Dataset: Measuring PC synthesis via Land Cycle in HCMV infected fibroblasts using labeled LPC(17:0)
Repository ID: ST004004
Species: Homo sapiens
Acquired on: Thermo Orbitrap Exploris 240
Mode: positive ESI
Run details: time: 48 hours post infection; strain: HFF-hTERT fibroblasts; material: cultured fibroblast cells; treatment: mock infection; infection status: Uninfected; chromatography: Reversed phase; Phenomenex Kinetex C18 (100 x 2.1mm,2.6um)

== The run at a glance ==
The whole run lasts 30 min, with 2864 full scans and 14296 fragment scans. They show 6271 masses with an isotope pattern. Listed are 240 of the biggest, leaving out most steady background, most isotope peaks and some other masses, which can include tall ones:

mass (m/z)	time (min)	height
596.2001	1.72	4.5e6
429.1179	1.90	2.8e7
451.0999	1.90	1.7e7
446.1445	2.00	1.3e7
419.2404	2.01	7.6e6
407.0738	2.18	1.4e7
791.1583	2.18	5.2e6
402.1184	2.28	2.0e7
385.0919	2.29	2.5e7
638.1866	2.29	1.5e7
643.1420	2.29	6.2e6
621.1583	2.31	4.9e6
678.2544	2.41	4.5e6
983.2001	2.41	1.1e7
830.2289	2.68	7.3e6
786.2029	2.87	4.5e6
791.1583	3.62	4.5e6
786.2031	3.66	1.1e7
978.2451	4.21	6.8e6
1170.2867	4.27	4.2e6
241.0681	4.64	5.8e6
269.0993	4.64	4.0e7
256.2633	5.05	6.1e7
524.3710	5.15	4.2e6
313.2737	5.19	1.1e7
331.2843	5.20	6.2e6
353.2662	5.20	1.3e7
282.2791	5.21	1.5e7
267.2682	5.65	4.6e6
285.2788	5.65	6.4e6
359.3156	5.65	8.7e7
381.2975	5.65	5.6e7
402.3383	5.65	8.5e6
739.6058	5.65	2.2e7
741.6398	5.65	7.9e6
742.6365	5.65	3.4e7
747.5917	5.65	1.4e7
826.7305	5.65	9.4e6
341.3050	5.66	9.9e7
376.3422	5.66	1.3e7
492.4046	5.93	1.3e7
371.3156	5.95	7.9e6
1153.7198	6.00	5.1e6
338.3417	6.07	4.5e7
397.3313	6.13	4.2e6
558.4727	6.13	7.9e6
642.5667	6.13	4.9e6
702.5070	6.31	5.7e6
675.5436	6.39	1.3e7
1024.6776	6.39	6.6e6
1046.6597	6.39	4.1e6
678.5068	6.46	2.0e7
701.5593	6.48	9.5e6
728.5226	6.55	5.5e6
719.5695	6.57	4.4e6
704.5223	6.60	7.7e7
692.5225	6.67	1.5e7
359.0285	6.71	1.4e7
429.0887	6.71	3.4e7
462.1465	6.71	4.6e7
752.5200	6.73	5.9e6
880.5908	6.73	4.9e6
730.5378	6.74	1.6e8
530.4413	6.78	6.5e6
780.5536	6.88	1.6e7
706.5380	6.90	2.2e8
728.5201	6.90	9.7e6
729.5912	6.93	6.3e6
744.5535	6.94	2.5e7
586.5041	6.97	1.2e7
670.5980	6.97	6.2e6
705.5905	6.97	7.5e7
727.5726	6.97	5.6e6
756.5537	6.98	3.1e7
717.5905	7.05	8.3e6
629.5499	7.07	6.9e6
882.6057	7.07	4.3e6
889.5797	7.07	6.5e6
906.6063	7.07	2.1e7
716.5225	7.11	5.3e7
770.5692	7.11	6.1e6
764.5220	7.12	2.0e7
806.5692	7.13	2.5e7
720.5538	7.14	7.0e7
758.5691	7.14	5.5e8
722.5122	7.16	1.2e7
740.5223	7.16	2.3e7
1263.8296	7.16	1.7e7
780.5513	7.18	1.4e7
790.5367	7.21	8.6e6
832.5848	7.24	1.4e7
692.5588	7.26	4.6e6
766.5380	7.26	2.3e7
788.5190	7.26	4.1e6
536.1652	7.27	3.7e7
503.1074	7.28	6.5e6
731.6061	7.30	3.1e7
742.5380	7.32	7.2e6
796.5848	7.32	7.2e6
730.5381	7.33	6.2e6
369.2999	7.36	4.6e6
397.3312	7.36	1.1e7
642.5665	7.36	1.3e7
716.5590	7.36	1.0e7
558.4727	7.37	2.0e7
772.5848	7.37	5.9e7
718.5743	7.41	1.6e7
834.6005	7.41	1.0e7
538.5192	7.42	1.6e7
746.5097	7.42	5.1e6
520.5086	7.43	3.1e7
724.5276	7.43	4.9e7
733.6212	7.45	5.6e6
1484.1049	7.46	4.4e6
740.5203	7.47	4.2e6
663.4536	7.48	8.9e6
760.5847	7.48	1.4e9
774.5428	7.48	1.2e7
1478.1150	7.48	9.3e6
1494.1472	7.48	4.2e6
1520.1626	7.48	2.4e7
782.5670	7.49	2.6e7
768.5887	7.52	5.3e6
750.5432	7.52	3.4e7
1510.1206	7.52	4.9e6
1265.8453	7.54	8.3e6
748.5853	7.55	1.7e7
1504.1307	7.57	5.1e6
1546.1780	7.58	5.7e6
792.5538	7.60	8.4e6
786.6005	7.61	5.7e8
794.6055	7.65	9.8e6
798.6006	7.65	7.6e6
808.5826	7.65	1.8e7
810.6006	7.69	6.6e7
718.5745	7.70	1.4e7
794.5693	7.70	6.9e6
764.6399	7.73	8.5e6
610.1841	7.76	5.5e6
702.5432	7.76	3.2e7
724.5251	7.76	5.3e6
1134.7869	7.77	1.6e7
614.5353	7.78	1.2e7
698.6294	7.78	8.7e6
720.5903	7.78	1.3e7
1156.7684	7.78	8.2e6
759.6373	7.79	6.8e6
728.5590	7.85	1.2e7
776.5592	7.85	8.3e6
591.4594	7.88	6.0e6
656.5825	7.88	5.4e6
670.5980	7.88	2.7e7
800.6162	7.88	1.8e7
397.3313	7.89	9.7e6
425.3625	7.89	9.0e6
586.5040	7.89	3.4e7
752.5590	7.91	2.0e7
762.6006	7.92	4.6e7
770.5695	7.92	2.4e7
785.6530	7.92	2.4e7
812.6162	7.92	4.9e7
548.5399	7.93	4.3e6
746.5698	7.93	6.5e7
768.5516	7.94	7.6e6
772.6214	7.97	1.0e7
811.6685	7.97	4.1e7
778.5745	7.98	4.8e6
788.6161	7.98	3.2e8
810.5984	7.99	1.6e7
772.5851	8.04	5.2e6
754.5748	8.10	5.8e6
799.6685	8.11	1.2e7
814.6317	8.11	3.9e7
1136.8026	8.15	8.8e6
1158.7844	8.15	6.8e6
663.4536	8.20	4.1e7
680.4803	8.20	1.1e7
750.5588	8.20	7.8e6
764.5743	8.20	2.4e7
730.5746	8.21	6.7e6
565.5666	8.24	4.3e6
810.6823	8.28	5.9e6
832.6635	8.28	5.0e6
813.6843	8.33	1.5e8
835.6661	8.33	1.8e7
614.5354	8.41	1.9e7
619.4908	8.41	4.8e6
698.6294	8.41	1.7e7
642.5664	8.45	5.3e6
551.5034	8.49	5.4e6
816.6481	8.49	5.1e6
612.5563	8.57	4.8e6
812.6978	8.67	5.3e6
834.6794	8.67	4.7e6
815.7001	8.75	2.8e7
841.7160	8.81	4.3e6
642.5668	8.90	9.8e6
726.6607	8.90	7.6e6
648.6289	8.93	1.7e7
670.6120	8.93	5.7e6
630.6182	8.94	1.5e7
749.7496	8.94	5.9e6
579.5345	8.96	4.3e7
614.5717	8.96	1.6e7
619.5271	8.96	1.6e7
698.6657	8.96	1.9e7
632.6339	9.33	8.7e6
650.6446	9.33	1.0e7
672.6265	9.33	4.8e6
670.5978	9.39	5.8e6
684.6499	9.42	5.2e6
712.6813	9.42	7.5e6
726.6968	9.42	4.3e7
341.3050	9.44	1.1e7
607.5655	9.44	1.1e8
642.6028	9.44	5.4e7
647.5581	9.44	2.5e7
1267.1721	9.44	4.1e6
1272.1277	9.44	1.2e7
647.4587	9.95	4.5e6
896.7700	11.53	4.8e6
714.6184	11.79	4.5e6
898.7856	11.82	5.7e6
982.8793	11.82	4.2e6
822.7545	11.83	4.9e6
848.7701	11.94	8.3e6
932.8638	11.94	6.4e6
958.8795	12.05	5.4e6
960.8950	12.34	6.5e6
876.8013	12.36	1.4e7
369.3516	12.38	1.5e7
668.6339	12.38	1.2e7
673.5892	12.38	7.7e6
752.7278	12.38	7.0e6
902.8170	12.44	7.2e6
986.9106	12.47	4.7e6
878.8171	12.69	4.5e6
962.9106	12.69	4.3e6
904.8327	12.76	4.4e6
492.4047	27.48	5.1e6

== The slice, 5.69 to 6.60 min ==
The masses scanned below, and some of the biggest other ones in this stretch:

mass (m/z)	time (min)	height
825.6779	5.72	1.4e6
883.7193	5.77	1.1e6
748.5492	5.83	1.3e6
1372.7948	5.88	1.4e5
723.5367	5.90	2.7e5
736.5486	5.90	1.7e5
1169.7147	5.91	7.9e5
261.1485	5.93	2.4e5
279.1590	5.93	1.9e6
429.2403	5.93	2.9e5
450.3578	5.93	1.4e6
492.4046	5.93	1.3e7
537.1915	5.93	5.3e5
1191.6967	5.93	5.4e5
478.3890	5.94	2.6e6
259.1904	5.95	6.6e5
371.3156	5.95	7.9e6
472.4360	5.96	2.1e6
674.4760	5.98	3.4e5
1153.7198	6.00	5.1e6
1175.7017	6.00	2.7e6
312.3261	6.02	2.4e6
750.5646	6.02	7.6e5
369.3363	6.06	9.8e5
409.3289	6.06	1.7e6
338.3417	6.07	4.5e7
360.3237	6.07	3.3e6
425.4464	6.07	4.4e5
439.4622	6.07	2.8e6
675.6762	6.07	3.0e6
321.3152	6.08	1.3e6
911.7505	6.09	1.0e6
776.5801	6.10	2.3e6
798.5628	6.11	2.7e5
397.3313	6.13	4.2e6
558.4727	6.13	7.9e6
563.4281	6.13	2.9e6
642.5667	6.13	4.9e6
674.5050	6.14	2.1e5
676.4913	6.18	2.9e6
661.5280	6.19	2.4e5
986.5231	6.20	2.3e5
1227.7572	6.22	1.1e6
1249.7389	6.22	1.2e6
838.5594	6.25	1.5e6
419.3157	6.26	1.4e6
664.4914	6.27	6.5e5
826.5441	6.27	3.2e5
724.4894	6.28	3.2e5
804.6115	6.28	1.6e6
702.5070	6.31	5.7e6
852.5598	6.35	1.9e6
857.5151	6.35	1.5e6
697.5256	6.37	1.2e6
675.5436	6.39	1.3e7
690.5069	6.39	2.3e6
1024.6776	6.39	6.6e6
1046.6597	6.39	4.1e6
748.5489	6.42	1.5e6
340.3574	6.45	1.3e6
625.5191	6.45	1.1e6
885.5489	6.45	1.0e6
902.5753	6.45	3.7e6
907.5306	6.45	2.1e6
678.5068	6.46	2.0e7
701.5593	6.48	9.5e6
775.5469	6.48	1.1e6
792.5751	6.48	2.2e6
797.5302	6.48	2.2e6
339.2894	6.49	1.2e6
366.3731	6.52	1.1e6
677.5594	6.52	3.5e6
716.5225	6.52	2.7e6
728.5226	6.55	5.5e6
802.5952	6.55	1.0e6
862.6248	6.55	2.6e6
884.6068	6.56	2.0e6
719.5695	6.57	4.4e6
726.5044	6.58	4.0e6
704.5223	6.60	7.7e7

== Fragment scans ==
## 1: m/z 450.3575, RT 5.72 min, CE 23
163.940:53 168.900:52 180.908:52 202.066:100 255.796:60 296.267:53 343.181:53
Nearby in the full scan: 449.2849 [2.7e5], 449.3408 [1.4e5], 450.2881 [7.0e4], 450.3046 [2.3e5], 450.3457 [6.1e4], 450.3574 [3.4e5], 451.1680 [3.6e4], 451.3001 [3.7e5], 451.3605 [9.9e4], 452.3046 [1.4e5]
Tentative composition C27H48NO4+. The spectrum may be mixed.

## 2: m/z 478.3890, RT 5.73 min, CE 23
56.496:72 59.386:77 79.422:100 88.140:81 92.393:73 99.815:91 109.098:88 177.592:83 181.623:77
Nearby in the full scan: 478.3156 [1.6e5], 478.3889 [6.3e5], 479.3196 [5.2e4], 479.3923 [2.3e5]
The ion is C29H52NO4+. This scan alone may not settle the call. Much of the strong signal is not assigned to this ion.

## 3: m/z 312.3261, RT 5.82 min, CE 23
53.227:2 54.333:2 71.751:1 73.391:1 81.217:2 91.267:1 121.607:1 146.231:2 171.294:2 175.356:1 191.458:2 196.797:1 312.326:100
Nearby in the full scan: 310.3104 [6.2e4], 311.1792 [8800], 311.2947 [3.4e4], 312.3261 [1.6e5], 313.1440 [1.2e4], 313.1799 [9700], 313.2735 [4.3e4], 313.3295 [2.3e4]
Tentative composition C20H42NO+. This scan alone may not settle the call.

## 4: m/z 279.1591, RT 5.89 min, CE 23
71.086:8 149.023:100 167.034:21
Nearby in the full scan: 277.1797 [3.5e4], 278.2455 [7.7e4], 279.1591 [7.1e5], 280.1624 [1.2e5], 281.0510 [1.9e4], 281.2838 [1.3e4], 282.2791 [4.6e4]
[M+H]+ of C16H22O4; a weak lead is MEHP, CCCCC(CC)COC(=O)c1ccccc1C(=O)O or something close to it. Likely class: Benzene and substituted derivatives.
Structure candidates for C16H22O4 [M+H]+, most likely first:
- MEHP, CCCCC(CC)COC(=O)c1ccccc1C(=O)O: 0.33
- Octyl hydrogen phthalate, CCCCCCCCOC(=O)c1ccccc1C(=O)O: 0.04
- not listed: 0.63
Peaks:
- m/z 167.034 C8H7O4+
- m/z 149.023 C8H5O3+
- m/z 71.086 C5H11+

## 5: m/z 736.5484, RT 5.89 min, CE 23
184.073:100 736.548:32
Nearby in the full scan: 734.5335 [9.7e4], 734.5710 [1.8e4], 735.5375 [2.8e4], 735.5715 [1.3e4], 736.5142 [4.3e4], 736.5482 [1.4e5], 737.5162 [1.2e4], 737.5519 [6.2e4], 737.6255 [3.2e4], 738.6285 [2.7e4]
Probably PS O-33:0, C39H78NO9P, as [M+H]+.
Peaks:
- m/z 736.548 C39H79NO9P+ (precursor)
- m/z 184.073 C5H15NO4P+

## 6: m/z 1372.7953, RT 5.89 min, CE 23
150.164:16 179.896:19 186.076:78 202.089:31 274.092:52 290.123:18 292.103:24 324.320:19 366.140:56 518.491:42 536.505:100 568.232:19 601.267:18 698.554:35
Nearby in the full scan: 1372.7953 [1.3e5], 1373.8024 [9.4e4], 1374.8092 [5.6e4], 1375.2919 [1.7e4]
Tentative composition C65H118N3O27+. This scan alone may not settle the call.

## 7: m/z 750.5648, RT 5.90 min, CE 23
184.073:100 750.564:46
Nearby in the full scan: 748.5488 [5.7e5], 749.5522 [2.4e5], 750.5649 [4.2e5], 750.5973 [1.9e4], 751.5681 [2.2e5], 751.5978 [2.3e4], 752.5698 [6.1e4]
Tentative composition C40H81NO9P+. This scan alone may not settle the call.
Peaks:
- m/z 750.564 C40H81NO9P+ (precursor)
- m/z 184.073 C5H15NO4P+

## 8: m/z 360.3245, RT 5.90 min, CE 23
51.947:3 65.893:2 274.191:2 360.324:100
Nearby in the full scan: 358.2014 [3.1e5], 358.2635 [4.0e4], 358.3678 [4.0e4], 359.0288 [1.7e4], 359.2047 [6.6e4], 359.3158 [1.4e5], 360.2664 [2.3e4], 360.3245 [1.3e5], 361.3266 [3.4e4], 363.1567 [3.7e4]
The ion is C22H43NNaO+. This ion alone may not settle the call.

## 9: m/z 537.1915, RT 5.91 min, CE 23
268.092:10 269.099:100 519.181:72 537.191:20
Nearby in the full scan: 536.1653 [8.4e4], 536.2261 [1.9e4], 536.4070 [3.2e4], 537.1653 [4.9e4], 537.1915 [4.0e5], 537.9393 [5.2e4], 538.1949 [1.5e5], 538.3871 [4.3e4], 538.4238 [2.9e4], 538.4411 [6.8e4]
The ion at 269.099 would be the monomer if this is a proton-bound dimer. Candidate ion formulas, none certain: C28H34NaO7S+, score 0.23. Losses from the precursor: H2O to 519.181.

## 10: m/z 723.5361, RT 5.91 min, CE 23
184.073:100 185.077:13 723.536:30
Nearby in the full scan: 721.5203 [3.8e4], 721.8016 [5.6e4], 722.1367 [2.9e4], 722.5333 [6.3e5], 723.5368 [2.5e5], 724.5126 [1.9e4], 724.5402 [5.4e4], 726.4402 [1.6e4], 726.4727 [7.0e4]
A weak lead: PC 30:0;O, C38H76NO9P, [M+H]+. The selected precursor is its M+1 isotope peak.

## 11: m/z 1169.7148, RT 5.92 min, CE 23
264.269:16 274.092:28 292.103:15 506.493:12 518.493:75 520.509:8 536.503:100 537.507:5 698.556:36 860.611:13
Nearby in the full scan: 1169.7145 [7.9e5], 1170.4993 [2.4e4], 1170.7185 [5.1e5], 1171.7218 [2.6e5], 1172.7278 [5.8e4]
Tentative composition C57H105N2O22+. Likely class: Sphingolipids.
Peaks:
- m/z 860.611 C46H86NO13+
- m/z 698.556 C40H76NO8+
- m/z 518.493 C34H64NO2+
- m/z 506.493 C33H64NO2+
- m/z 292.103 C11H18NO8+
- m/z 274.092 C11H16NO7+
- m/z 264.269 C18H34N+

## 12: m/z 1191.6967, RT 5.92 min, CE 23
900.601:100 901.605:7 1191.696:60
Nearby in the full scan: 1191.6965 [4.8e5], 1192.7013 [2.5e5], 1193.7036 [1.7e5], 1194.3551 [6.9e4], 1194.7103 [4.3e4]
[M+Na]+ of C57H104N2O22; a weak lead is GM3 t18:0/16:1, CCCCCCCCCC=CCCCCC(=O)NC(COC1OC(CO)C(OC2OC(CO)C(O)C(OC3(C(=O)O)CC(O)C(NC(C)=O)C(C(O)C(O)CO)O3)C2O)C(O)C1O)C(O)C(O)CCCCCCCCCCCCCC or something close to it.
Peaks:
- m/z 1191.696 C57H104N2NaO22+ (precursor)
- m/z 900.601 C46H87NNaO14+

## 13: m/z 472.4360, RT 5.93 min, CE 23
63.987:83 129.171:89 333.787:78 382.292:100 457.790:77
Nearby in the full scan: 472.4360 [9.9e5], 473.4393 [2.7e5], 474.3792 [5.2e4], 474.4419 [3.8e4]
Tentative composition C28H58NO4+. Much of the strong signal is not assigned to this ion.

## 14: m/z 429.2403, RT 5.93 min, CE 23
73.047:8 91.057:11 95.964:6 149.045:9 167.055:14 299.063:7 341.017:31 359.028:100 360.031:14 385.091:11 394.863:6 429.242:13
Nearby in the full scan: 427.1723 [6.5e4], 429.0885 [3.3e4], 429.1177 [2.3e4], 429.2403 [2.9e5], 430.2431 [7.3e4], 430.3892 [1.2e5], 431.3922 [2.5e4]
Likely siloxane background ion.

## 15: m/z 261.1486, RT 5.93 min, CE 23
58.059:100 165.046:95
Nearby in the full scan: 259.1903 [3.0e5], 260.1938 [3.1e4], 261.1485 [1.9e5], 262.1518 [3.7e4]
The ion is C16H21O3+. This ion alone may not settle the call.

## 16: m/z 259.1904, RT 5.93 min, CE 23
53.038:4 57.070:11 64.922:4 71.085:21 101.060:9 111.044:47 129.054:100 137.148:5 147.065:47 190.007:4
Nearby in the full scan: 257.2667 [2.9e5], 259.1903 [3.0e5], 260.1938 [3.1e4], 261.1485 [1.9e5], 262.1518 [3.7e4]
Likely Mono(2-ethylhexyl) adipate, CCCCC(CC)COC(=O)CCCCC(=O)O or a close isomer (C14H26O4, [M+H]+). Likely class: Fatty Acyls.
Structure candidates for C14H26O4 [M+H]+, most likely first:
- Mono(2-ethylhexyl) adipate, CCCCC(CC)COC(=O)CCCCC(=O)O: 0.40
- Diisobutyl adipate, CC(C)COC(=O)CCCCC(=O)OCC(C)C: 0.04
- not listed: 0.56
Peaks:
- m/z 147.065 C6H11O4+
- m/z 129.054 C6H9O3+
- m/z 111.044 C6H7O2+
- m/z 101.060 C5H9O2+
- m/z 71.085 C5H11+
- m/z 57.070 C4H9+

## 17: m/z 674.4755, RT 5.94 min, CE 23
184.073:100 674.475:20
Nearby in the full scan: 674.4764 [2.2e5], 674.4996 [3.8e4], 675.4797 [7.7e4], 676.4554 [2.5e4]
phosphatidylcholine; PC 28:2; C36H68NO8P; [M+H]+.
Peaks:
- m/z 674.475 C36H69NO8P+ (precursor)
- m/z 184.073 C5H15NO4P+

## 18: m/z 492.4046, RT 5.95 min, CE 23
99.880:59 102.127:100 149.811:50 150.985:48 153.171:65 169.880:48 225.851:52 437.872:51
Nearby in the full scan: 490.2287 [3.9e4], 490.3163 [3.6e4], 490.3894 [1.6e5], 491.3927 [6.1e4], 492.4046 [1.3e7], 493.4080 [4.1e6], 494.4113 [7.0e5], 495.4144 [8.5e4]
Tentative composition C30H54NO4+. Much of the strong signal is not assigned to this ion.

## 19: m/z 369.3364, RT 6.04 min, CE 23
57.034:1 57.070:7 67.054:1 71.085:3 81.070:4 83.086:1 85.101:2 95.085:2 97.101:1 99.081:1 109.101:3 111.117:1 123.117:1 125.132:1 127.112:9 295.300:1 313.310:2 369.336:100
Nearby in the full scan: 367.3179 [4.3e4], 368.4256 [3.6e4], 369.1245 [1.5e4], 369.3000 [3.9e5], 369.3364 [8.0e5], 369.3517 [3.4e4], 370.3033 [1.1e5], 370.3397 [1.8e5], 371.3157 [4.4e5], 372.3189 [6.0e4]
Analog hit: MG 14:0 | [M+H-H2O]+ | delta +84.0939 | +C6H12. That gives C23H45O3+. The formula is firmer than the structure.
Peaks:
- m/z 369.336 C23H45O3+ (precursor)
- m/z 313.310 C20H41O2+ (C3H4O lost)
- m/z 295.300 C20H39O+ (C3H6O2 lost)
- m/z 123.117 C9H15+
- m/z 111.117 C8H15+
- m/z 109.101 C8H13+
- m/z 97.101 C7H13+
- m/z 95.085 C7H11+
- m/z 85.101 C6H13+
- m/z 83.086 C6H11+
- m/z 81.070 C6H9+
- m/z 71.085 C5H11+
- m/z 67.054 C5H7+
- m/z 57.070 C4H9+
- m/z 57.034 C3H5O+

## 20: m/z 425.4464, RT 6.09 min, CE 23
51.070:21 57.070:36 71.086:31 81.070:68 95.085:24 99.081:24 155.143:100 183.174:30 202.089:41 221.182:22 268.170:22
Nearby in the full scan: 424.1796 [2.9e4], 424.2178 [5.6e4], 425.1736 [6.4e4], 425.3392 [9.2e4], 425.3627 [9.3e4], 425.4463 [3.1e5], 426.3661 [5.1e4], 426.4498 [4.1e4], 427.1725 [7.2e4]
Tentative composition C27H57N2O+.
Peaks:
- m/z 183.174 C12H23O+
- m/z 155.143 C10H19O+
- m/z 99.081 C6H11O+
- m/z 95.085 C7H11+
- m/z 81.070 C6H9+
- m/z 71.086 C5H11+
- m/z 57.070 C4H9+

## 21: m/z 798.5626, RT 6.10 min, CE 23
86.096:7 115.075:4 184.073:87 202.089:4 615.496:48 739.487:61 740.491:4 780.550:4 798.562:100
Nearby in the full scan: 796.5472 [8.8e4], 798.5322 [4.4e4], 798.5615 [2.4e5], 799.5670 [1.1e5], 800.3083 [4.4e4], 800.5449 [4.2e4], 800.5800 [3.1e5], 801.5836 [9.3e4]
The ion is C42H82NNaO9P+. Likely class: Glycerophospholipids. This ion alone may not settle the call.
Peaks:
- m/z 798.562 C42H82NNaO9P+ (precursor)
- m/z 780.550 C42H80NNaO8P+ (H2O lost)
- m/z 739.487 C39H73NaO9P+ (C3H9N lost)
- m/z 615.496 C37H68NaO5+
- m/z 115.075 C6H11O2+
- m/z 86.096 C5H12N+

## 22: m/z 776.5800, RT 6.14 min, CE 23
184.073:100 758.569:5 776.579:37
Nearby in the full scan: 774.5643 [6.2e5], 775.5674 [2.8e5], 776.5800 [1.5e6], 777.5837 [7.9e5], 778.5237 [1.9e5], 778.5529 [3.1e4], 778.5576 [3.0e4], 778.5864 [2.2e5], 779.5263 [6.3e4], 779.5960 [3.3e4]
Probably PC 34:1;O, C42H82NO9P, as [M+H]+.
Peaks:
- m/z 776.579 C42H83NO9P+ (precursor)
- m/z 758.569 C42H81NO8P+ (H2O lost)
- m/z 184.073 C5H15NO4P+

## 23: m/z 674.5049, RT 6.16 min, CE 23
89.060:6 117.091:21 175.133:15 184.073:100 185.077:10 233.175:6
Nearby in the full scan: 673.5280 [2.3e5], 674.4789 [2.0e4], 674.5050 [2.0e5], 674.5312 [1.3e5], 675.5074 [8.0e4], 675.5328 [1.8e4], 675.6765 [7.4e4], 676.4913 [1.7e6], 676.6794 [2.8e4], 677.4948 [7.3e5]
Not annotated.

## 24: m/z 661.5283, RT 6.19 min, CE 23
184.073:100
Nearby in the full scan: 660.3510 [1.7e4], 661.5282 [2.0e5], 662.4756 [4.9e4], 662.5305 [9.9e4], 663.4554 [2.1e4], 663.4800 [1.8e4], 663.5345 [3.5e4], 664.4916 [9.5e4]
Lipid: SM 31:1;O2 (C36H73N2O6P, [M+H]+). Only the total of carbons and double bonds is known.
Peaks:
- m/z 184.073 C5H15NO4P+

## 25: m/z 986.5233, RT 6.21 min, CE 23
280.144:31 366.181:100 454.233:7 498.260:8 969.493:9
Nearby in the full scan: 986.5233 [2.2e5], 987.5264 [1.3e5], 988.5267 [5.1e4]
[M+NH4]+ of C52H68N6O12; a weak lead is CC(C)(C)c1cc(CCC(=O)OCCOCCOCCOCCOCCOCCOCCOC(=O)CCc2cc(-n3nc4ccccc4n3)c(O)c(C(C)(C)C)c2)cc(-n2nc3ccccc3n2)c1O or something close to it.
Structure candidates for C52H68N6O12 [M+NH4]+, most likely first:
- CC(C)(C)c1cc(CCC(=O)OCCOCCOCCOCCOCCOCCOCCOC(=O)CCc2cc(-n3nc4ccccc4n3)c(O)c(C(C)(C)C)c2)cc(-n2nc3ccccc3n2)c1O: 0.36
- CC(C)(C)c1cc(CCC(=O)OCCOCCOCCOCCOCCOCCOCCOC(=O)CCc2cc(-n3n4c5ccccc5n34)c(O)c(C(C)(C)C)c2)cc(-n2n3c4ccccc4n23)c1O: 0.12
- not listed: 0.52
Peaks:
- m/z 454.233 C25H32N3O5+
- m/z 366.181 C21H24N3O3+
- m/z 280.144 C17H18N3O+

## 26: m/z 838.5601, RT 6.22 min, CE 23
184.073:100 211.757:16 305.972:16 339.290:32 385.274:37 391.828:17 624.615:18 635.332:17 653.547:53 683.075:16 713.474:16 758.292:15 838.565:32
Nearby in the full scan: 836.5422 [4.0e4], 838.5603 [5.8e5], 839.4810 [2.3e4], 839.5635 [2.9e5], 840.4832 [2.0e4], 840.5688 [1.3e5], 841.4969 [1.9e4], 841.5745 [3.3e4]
[M+H]+ of PS 40:5, C46H80NO10P (rule-based lipid annotation).
Peaks:
- m/z 838.565 C46H81NO10P+ (precursor)
- m/z 713.474 C39H70O9P+
- m/z 385.274 C25H37O3+
- m/z 339.290 C21H39O3+

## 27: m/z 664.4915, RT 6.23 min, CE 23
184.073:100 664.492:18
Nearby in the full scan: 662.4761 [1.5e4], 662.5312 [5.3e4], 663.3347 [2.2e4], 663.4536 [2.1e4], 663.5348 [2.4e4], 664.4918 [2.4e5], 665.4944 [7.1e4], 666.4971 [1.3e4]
C35H71NO8P+; most likely C35H70NO8P as [M+H]+. No structure assigned. Likely class: Glycerophospholipids.
Peaks:
- m/z 664.492 C35H71NO8P+ (precursor)
- m/z 184.073 C5H15NO4P+

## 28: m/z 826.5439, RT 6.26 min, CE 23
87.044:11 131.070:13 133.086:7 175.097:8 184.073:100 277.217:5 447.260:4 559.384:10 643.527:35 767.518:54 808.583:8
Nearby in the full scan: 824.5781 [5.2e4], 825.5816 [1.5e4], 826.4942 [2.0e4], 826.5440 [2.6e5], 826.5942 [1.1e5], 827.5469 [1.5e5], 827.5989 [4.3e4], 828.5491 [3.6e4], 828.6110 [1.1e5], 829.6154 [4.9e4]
The ion is C41H81NO13P+. This ion alone may not settle the call.
Peaks:
- m/z 559.384 C30H55O9+
- m/z 447.260 C22H39O9+
- m/z 277.217 C18H29O2+
- m/z 184.073 C5H15NO4P+
- m/z 175.097 C8H15O4+
- m/z 133.086 C6H13O3+
- m/z 131.070 C6H11O3+
- m/z 87.044 C4H7O2+

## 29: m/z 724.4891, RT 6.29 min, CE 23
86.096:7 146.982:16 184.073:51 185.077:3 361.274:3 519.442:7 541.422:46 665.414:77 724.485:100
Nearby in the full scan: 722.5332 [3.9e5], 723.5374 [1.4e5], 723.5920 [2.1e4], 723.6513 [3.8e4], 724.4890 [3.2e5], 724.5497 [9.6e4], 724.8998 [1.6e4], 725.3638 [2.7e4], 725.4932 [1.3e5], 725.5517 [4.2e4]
The ion is C38H72NNaO8P+. Likely class: Glycerophospholipids.
Peaks:
- m/z 724.485 C38H72NNaO8P+ (precursor)
- m/z 665.414 C35H63NaO8P+ (C3H9N lost)
- m/z 519.442 C33H59O4+
- m/z 361.274 C23H37O3+
- m/z 146.982 C2H5NaO4P+
- m/z 86.096 C5H12N+

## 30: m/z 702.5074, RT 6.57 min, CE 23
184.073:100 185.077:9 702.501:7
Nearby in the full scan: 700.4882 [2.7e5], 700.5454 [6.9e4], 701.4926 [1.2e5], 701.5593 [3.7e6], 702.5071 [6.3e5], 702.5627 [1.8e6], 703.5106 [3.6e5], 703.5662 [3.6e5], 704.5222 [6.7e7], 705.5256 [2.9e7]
[M+H]+ of PC 30:2, C38H72NO8P.
Peaks:
- m/z 702.501 C38H73NO8P+ (precursor)
- m/z 184.073 C5H15NO4P+

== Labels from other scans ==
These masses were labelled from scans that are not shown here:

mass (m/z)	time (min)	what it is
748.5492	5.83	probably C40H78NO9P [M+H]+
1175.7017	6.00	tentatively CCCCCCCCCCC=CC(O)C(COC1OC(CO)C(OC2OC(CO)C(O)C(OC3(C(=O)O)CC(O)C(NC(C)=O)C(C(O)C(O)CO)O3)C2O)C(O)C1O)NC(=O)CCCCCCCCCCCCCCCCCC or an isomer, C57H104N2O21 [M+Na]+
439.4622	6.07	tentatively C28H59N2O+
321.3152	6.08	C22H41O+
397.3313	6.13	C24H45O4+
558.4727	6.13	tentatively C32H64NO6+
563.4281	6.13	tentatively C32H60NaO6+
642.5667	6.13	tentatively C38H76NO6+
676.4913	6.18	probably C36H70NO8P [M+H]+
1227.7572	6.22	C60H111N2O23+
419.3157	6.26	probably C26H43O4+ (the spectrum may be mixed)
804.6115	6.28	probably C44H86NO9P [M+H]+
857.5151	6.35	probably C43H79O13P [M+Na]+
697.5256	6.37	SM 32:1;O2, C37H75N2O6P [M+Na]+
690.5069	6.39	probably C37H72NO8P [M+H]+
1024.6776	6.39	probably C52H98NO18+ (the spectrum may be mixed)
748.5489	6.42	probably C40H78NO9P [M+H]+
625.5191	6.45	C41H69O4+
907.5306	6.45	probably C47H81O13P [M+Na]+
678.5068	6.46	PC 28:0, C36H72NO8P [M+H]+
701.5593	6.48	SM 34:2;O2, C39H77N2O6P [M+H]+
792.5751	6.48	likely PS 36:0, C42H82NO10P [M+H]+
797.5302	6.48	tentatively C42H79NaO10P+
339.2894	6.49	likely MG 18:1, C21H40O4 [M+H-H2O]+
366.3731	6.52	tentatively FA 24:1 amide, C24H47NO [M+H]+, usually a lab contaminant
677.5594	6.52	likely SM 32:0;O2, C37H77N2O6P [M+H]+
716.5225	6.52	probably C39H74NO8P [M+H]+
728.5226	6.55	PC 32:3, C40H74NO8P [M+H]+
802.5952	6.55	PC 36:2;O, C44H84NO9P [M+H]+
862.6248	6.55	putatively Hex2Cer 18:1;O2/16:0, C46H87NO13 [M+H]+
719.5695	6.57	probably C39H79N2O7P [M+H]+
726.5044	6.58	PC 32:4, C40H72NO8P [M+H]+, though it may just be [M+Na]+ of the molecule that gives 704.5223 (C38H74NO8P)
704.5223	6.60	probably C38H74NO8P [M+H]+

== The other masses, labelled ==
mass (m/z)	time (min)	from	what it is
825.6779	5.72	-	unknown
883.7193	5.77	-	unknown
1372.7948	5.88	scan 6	tentatively C65H118N3O27+
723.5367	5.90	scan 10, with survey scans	probably an isotope peak of 722.5333
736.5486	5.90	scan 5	likely PS O-33:0, C39H78NO9P [M+H]+
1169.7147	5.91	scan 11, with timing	probably [M+H]+ of the molecule that gives 1191.6967 (tentatively GM3 t18:0/16:1 or an isomer)
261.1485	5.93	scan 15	probably C16H21O3+
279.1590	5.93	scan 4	tentatively MEHP or an isomer, C16H22O4 [M+H]+, usually a lab contaminant
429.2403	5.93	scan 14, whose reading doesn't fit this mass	unknown
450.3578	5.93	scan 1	tentatively C27H48NO4+ (the spectrum may be mixed)
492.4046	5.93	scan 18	tentatively C30H54NO4+ (the spectrum may be mixed)
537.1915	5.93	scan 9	unknown
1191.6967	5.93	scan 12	tentatively GM3 t18:0/16:1 or an isomer, C57H104N2O22 [M+Na]+
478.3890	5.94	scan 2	probably C29H52NO4+ (the spectrum may be mixed)
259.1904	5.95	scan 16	likely Mono(2-ethylhexyl) adipate or an isomer, C14H26O4 [M+H]+, usually a lab contaminant
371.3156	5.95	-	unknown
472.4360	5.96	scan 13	tentatively C28H58NO4+ (the spectrum may be mixed)
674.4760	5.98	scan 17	PC 28:2, C36H68NO8P [M+H]+
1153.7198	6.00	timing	probably [M+H]+ of the molecule that gives 1175.7017 (C57H104N2O21)
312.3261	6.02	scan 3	tentatively C20H42NO+
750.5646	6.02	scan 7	tentatively C40H81NO9P+
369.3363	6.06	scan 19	C23H45O3+
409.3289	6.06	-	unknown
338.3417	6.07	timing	probably [M+H]+ of the molecule that gives 360.3237 (C22H43NO)
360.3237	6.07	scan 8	probably C22H43NNaO+, which with 338.3417 and 675.6762 fits [M+Na]+ of C22H43NO
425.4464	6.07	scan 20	tentatively C27H57N2O+
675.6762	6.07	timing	probably [2M+H]+ of the molecule that gives 360.3237 (C22H43NO)
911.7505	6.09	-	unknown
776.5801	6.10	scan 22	likely PC 34:1;O, C42H82NO9P [M+H]+
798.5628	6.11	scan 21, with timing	probably [M+Na]+ of the molecule that gives 776.5801 (likely PC 34:1;O)
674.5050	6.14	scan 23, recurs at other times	unknown (perhaps background, or a peak's tail)
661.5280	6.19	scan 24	SM 31:1;O2, C36H73N2O6P [M+H]+
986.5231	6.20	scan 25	tentatively CC(C)(C)c1cc(CCC(=O)OCCOCCOCCOCCOCCOCCOCCOC(=O)CCc2cc(-n3nc4ccccc4n3)c(O)c(C(C)(C)C)c2)cc(-n2nc3ccccc3n2)c1O or an isomer, C52H68N6O12 [M+NH4]+, usually a lab contaminant
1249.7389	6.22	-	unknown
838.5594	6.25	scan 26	PS 40:5, C46H80NO10P [M+H]+
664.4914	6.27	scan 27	probably C35H70NO8P [M+H]+
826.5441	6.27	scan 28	probably C41H81NO13P+
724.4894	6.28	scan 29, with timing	probably [M+Na]+ of the molecule that gives 702.5070 (PC 30:2)
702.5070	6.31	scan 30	PC 30:2, C38H72NO8P [M+H]+
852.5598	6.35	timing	probably [M+NH4]+ of the molecule that gives 857.5151 (C43H79O13P)
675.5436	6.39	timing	probably [M+H]+ of the molecule that gives 697.5256 (SM 32:1;O2)
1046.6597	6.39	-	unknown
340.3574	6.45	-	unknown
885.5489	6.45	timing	probably [M+H]+ of the molecule that gives 907.5306 (C47H81O13P)
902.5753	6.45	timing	probably [M+NH4]+ of the molecule that gives 907.5306 (C47H81O13P)
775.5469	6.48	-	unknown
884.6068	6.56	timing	probably [M+Na]+ of the molecule that gives 862.6248 (putatively Hex2Cer 18:1;O2/16:0)

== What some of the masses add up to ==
- At 5.93 min, 2 masses probably come from one molecule, tentatively GM3 t18:0/16:1 or an isomer (C57H104N2O22): 1191.6967 [M+Na]+ and 1169.7147 [M+H]+.
- At 6.00 min, 2 masses probably come from one molecule, tentatively CCCCCCCCCCC=CC(O)C(COC1OC(CO)C(OC2OC(CO)C(O)C(OC3(C(=O)O)CC(O)C(NC(C)=O)C(C(O)C(O)CO)O3)C2O)C(O)C1O)NC(=O)CCCCCCCCCCCCCCCCCC or an isomer (C57H104N2O21): 1175.7017 [M+Na]+ and 1153.7198 [M+H]+.
- At 6.07 min, 3 masses probably come from one molecule, C22H43NO: 360.3237 [M+Na]+, 338.3417 [M+H]+ and 675.6762 [2M+H]+.
- At 6.10 min, 2 masses probably come from one molecule, likely PC 34:1;O (C42H82NO9P): 776.5801 [M+H]+ and 798.5628 [M+Na]+.
- At 6.31 min, 2 masses probably come from one molecule, PC 30:2 (C38H72NO8P): 702.5070 [M+H]+ and 724.4894 [M+Na]+.
- At 6.35 min, 2 masses probably come from one molecule, C43H79O13P: 857.5151 [M+Na]+ and 852.5598 [M+NH4]+.
- At 6.37 min, 2 masses probably come from one molecule, SM 32:1;O2 (C37H75N2O6P): 697.5256 [M+Na]+ and 675.5436 [M+H]+.
- At 6.45 min, 3 masses probably come from one molecule, C47H81O13P: 907.5306 [M+Na]+, 885.5489 [M+H]+ and 902.5753 [M+NH4]+.
- At 6.55 min, 2 masses probably come from one molecule, putatively Hex2Cer 18:1;O2/16:0 (C46H87NO13): 862.6248 [M+H]+ and 884.6068 [M+Na]+.